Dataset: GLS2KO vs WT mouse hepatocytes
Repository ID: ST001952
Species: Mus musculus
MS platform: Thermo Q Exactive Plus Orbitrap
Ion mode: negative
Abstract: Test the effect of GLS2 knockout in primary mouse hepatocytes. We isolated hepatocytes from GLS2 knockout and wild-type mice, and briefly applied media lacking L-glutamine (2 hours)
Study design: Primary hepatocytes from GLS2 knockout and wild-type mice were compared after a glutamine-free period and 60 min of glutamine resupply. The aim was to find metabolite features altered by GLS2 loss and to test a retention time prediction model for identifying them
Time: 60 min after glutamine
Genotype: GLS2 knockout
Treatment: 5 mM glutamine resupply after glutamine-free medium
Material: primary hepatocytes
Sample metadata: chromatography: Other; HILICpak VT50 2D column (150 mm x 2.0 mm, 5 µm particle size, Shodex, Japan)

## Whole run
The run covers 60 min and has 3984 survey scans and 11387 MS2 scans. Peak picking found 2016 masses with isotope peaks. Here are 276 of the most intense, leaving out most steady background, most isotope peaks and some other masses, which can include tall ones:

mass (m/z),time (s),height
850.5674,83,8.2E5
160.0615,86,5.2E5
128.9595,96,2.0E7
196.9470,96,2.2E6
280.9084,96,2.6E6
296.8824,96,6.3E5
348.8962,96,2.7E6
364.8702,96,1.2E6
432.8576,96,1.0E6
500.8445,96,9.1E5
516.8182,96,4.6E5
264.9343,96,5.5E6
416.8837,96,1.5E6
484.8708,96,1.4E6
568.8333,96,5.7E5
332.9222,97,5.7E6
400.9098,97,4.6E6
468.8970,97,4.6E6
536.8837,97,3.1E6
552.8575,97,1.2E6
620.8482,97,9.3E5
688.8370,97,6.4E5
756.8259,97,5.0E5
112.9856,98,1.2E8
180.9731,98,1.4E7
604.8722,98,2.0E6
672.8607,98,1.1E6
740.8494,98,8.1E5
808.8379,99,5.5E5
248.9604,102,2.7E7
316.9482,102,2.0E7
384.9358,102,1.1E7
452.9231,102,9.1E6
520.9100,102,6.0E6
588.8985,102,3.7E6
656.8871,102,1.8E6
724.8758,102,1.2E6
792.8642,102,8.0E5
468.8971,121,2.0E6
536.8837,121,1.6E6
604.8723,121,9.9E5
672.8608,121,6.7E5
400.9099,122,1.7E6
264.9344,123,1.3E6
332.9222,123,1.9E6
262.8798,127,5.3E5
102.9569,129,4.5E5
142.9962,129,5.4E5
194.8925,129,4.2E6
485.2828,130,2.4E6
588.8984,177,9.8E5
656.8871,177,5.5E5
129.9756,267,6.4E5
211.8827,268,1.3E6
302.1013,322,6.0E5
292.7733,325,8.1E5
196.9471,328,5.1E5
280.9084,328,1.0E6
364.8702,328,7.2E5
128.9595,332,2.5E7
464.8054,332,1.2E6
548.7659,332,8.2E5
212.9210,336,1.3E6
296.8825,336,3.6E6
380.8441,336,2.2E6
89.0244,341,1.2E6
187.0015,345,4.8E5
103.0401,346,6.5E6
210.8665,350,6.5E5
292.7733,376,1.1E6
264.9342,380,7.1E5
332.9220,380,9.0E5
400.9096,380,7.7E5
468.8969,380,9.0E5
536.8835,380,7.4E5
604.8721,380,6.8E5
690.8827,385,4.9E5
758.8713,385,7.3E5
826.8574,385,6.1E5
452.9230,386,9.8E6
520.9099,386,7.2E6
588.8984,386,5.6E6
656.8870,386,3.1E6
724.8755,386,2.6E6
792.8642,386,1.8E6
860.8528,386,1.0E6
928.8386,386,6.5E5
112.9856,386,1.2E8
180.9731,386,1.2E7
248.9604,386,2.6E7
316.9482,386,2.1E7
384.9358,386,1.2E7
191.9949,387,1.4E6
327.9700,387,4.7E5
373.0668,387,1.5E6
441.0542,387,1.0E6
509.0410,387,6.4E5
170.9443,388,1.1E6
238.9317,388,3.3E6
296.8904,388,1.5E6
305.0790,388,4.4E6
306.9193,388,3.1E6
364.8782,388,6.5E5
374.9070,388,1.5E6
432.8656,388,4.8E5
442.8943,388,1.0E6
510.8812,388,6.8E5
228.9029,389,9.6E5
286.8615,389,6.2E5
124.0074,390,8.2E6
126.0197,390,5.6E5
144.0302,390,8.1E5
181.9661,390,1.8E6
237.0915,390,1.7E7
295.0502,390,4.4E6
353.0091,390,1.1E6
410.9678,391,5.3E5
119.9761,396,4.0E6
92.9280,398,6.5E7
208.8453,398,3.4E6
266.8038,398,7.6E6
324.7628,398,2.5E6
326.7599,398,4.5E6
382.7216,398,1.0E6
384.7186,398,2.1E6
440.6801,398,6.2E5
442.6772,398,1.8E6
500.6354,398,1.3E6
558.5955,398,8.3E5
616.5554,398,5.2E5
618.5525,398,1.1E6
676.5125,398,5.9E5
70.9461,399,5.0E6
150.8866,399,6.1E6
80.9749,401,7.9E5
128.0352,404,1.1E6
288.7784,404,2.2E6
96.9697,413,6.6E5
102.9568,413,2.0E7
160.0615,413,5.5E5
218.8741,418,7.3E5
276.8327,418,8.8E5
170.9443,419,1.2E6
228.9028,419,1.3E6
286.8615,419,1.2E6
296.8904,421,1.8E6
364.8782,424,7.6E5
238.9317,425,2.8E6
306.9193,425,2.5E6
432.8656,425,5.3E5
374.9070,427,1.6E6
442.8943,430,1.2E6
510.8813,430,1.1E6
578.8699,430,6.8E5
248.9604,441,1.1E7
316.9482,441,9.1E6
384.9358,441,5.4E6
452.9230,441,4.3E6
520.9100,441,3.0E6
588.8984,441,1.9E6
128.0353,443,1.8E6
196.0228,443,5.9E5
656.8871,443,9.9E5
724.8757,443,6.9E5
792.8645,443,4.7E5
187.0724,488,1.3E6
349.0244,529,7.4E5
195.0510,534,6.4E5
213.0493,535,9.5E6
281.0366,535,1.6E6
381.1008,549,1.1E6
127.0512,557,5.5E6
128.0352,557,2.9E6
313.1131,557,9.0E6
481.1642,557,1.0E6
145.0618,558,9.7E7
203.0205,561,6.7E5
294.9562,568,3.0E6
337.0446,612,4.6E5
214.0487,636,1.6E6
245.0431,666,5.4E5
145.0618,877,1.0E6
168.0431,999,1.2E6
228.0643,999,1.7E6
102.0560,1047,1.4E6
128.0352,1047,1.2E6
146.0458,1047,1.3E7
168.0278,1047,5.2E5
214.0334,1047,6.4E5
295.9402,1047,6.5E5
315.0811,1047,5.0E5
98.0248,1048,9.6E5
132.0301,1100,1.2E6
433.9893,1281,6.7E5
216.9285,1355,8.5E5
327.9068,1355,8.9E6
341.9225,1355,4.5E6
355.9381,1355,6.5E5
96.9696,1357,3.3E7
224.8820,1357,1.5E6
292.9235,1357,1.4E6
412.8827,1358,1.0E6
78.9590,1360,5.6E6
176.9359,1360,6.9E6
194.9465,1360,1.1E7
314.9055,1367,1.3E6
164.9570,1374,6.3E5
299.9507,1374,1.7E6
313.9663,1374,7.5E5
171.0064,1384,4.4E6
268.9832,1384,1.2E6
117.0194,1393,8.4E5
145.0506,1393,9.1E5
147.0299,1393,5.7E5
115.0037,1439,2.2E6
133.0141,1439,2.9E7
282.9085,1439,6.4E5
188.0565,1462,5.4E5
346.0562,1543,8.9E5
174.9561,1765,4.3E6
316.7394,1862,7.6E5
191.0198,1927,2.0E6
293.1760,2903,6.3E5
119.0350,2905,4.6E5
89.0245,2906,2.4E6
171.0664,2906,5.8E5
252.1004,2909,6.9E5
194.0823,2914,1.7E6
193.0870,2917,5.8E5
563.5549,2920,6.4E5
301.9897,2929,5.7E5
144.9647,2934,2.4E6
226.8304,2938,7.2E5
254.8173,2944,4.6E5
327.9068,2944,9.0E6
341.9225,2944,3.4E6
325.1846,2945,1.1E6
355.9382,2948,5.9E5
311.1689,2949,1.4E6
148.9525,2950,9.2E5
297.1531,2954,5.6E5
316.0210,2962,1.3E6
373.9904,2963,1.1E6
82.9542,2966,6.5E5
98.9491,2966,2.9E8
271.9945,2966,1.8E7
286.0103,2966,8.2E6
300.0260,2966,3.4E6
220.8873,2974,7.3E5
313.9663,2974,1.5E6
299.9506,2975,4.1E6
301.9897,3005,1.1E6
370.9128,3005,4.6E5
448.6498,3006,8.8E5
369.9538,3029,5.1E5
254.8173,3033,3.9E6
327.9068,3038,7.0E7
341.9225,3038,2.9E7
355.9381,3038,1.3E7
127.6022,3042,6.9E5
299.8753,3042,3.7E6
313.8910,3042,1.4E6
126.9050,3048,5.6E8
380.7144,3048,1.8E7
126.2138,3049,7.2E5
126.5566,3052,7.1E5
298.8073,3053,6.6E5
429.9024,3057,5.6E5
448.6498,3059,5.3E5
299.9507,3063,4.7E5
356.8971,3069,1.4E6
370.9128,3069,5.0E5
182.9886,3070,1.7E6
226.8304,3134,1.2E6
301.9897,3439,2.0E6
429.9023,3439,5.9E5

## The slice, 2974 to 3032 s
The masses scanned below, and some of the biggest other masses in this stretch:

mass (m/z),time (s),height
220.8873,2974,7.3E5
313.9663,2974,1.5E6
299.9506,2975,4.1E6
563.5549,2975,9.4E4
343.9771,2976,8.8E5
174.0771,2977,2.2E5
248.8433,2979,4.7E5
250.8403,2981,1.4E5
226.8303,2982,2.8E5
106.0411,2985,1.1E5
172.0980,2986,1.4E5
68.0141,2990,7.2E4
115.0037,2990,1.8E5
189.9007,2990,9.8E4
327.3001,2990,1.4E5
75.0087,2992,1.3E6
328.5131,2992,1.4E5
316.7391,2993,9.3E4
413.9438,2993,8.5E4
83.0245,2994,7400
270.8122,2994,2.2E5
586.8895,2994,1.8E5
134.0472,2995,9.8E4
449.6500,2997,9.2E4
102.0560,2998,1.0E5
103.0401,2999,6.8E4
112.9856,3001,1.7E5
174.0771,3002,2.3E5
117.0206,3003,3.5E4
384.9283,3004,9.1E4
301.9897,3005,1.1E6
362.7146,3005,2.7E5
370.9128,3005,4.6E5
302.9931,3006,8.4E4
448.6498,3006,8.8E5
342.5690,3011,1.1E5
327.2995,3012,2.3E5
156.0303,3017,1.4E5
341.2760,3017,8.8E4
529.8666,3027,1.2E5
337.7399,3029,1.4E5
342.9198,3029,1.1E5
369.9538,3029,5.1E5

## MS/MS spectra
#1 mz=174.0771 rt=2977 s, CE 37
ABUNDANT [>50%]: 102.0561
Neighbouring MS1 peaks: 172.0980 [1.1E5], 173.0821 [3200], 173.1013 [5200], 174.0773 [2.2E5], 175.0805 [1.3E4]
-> C7H12NO4-; most likely C7H13NO4 as [M-H]-. No structure assigned. Confidence 0.98. Likely class: Carboxylic acids and derivatives.

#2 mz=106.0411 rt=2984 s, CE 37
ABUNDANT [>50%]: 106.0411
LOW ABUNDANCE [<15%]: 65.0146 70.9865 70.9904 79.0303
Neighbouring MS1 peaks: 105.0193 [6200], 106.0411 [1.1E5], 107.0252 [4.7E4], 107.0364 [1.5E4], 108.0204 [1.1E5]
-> Mass differences fit HCN to 79.0303. Fragment formulas: 79.0303 C4H3N2-, 65.0146 C3HN2-. Ion formula C5H4N3-; adduct and structure open.

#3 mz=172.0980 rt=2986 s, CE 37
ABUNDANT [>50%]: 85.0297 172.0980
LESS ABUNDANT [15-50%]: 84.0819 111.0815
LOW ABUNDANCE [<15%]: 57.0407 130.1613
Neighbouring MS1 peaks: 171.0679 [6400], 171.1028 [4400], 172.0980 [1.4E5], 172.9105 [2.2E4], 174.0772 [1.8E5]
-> C8H14NO3-; most likely C8H15NO3 as [M-H]-. No structure assigned. Confidence 0.96.

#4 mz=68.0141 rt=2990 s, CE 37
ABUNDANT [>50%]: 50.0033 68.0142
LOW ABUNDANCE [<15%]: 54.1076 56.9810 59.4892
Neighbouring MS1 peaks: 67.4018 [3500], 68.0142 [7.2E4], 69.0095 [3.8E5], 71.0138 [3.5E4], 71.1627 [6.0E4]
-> Mass differences fit H2O to 50.0033. C3H2NO-; most likely C3H3NO as [M-H]-. No structure assigned. Confidence 0.90.

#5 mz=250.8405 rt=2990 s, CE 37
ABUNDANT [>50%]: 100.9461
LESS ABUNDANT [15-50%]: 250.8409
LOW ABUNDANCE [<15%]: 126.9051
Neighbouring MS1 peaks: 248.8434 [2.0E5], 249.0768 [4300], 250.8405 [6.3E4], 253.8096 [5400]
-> Likely inorganic or metal-containing ion. Confidence 0.65.

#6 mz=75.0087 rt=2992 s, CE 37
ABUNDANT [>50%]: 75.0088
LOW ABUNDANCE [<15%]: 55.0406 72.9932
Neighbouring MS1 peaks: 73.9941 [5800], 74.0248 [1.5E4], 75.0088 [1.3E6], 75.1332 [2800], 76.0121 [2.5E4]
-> Ion formula C2H3O3-; adduct and structure open. This scan alone may not settle the call.

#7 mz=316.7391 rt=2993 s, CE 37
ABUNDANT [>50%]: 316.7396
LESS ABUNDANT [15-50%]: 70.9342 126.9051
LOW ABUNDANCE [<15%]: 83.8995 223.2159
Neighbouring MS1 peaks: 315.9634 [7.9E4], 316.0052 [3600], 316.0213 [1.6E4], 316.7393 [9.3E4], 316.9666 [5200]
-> Likely inorganic or metal-containing ion. Confidence 0.65.

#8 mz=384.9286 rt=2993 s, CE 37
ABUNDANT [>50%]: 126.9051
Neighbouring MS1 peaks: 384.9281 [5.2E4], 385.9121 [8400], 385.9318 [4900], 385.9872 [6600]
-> Likely inorganic or metal-containing ion. Confidence 0.65.

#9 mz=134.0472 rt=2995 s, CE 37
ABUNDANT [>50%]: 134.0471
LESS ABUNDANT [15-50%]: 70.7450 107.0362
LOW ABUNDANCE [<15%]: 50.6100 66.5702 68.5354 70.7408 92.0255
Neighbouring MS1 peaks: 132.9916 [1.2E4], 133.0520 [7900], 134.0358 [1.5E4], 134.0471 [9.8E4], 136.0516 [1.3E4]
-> Mass differences fit HCN to 107.0362. Adenine, Nc1nc[nH]c2ncnc1-2; C5H5N5, [M-H]-. No standard was run. Confidence 0.95.
Ranked candidates for C5H5N5 [M-H]-:
- Adenine, Nc1nc[nH]c2ncnc1-2, p=0.95
- something else, p=0.05

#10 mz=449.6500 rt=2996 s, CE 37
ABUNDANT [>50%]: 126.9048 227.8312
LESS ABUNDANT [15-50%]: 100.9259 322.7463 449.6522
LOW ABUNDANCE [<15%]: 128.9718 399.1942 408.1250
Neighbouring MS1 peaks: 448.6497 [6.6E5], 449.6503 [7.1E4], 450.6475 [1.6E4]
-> Likely inorganic or metal-containing ion. Confidence 0.65.

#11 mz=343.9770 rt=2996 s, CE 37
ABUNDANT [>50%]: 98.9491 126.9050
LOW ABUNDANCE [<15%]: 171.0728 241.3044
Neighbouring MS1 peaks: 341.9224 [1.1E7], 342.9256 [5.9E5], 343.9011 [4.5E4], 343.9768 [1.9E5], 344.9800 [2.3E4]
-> Likely inorganic or metal-containing ion. Confidence 0.65.

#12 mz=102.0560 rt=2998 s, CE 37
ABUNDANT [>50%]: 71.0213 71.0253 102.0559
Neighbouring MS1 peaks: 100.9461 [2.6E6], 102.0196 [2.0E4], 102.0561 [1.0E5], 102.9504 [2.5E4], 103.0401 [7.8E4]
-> Tentative composition C4H8NO2-. May be an in-source fragment. Some main peaks are unassigned, so the spectrum may be mixed.

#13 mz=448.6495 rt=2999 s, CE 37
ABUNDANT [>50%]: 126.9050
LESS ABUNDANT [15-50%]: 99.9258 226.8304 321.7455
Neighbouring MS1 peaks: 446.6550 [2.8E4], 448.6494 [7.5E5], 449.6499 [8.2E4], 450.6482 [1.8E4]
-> Likely inorganic or metal-containing ion. Confidence 0.80.

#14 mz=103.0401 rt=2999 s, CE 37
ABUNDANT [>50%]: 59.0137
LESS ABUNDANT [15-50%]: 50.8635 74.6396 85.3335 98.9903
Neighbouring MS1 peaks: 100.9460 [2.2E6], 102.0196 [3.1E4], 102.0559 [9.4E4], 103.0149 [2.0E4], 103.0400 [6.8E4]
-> Ion formula C4H7O3-; adduct and structure open. This scan alone may not settle the call. Confidence 0.98.

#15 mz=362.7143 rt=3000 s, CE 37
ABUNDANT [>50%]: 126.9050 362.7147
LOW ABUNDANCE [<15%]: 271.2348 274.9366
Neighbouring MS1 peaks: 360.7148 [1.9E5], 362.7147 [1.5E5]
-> Likely inorganic or metal-containing ion. Confidence 0.65.

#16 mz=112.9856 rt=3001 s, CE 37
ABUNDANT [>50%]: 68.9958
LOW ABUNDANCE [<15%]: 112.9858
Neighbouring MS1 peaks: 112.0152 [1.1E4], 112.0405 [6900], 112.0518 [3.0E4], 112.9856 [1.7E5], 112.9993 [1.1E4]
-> C2F3O2-; most likely C2HF3O2 as [M-H]-. No structure assigned. Confidence 0.97. Likely class: Carboxylic acids and derivatives.
Ranked candidates for C2HF3O2 [M-H]-:
- Trifluoroacetic acid, O=C(O)C(F)(F)F, p=0.33
- 2,2-difluoro-2-hydroxyacetyl fluoride, O=C(F)C(O)(F)F, p=0.11
- 3,3,4-trifluorodioxetane, FC1OOC1(F)F, p=0.04
- something else, p=0.52

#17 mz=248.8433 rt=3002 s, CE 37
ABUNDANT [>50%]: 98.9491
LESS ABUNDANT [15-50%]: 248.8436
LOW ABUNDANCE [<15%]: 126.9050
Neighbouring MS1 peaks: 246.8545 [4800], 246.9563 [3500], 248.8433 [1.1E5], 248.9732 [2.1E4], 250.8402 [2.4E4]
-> Likely inorganic or metal-containing ion. Confidence 0.65.

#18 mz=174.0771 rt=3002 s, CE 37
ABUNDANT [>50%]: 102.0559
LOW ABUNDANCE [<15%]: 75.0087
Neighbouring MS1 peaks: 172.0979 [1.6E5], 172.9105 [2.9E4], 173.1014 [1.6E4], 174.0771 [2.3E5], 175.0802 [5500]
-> Assigned ions: 102.0559 C4H8NO2-, 75.0087 C2H3O3-. C7H12NO4-; most likely C7H13NO4 as [M-H]-. No structure assigned. Confidence 0.98. Likely class: Carboxylic acids and derivatives.

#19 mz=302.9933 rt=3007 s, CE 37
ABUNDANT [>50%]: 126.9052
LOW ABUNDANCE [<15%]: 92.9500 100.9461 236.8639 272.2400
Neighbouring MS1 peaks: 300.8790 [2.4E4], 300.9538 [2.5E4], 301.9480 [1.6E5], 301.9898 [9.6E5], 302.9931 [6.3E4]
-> Likely inorganic or metal-containing ion. Confidence 0.65.

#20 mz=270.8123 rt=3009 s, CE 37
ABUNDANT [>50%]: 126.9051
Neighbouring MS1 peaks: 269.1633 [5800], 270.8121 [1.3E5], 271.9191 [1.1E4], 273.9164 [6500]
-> Likely inorganic or metal-containing ion. Confidence 0.65.

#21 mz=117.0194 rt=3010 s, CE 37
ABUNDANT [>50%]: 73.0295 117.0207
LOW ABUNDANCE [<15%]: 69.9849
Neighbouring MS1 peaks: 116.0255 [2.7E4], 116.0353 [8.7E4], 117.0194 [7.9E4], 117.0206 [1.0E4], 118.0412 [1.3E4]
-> Mass differences fit CO2 to 73.0295. Ion formula C4H5O4-; adduct and structure open. This scan alone may not settle the call. Confidence 0.98.

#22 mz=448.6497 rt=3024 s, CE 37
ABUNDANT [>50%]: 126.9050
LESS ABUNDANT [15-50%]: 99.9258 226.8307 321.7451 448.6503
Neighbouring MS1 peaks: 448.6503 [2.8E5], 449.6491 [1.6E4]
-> Likely inorganic or metal-containing ion. Confidence 0.80.

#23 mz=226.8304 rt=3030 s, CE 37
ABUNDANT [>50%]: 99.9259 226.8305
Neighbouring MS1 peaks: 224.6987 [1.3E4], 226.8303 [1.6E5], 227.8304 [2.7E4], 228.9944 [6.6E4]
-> Likely inorganic or metal-containing ion. Confidence 0.65.

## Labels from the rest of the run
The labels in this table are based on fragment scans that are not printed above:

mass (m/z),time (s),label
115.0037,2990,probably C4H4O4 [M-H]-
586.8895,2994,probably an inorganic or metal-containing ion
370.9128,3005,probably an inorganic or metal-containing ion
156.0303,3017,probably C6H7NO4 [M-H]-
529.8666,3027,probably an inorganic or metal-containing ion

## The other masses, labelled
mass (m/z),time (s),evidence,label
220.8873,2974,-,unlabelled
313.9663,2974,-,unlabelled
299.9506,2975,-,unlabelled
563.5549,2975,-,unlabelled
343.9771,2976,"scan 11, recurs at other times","probably an inorganic or metal-containing ion (perhaps background, or a peak's tail)"
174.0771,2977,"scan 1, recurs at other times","probably C7H13NO4 [M-H]- (perhaps background, or a peak's tail)"
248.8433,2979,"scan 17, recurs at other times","probably an inorganic or metal-containing ion (perhaps background, or a peak's tail)"
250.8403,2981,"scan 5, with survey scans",probably an isotope peak of 248.8433
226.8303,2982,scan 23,probably an inorganic or metal-containing ion
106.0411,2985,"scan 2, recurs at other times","probably C5H4N3- (perhaps background, or a peak's tail)"
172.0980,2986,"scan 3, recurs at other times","probably C8H15NO3 [M-H]- (perhaps background, or a peak's tail)"
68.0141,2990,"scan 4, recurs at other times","probably C3H3NO [M-H]- (perhaps background, or a peak's tail)"
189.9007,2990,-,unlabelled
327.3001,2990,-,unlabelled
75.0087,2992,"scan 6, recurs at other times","probably C2H3O3- (perhaps background, or a peak's tail)"
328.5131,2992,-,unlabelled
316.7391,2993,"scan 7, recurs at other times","probably an inorganic or metal-containing ion (perhaps background, or a peak's tail)"
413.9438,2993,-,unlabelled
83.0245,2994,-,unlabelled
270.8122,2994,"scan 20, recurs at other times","probably an inorganic or metal-containing ion (perhaps background, or a peak's tail)"
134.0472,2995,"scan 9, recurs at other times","Adenine, C5H5N5 [M-H]- (perhaps background, or a peak's tail)"
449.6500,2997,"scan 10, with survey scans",probably an isotope peak of 448.6498
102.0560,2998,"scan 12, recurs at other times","tentatively C4H8NO2- (the spectrum may be mixed) (perhaps background, or a peak's tail)"
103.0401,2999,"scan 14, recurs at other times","probably C4H7O3- (perhaps background, or a peak's tail)"
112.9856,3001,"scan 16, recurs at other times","probably C2HF3O2 [M-H]- (perhaps background, or a peak's tail)"
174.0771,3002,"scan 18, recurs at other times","probably C7H13NO4 [M-H]- (perhaps background, or a peak's tail)"
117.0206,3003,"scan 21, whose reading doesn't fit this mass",unlabelled
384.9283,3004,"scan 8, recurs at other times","probably an inorganic or metal-containing ion (perhaps background, or a peak's tail)"
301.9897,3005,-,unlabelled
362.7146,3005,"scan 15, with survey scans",probably an isotope peak of 360.7149
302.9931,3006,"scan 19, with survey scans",probably an isotope peak of 301.9897
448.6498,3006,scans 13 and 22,probably an inorganic or metal-containing ion
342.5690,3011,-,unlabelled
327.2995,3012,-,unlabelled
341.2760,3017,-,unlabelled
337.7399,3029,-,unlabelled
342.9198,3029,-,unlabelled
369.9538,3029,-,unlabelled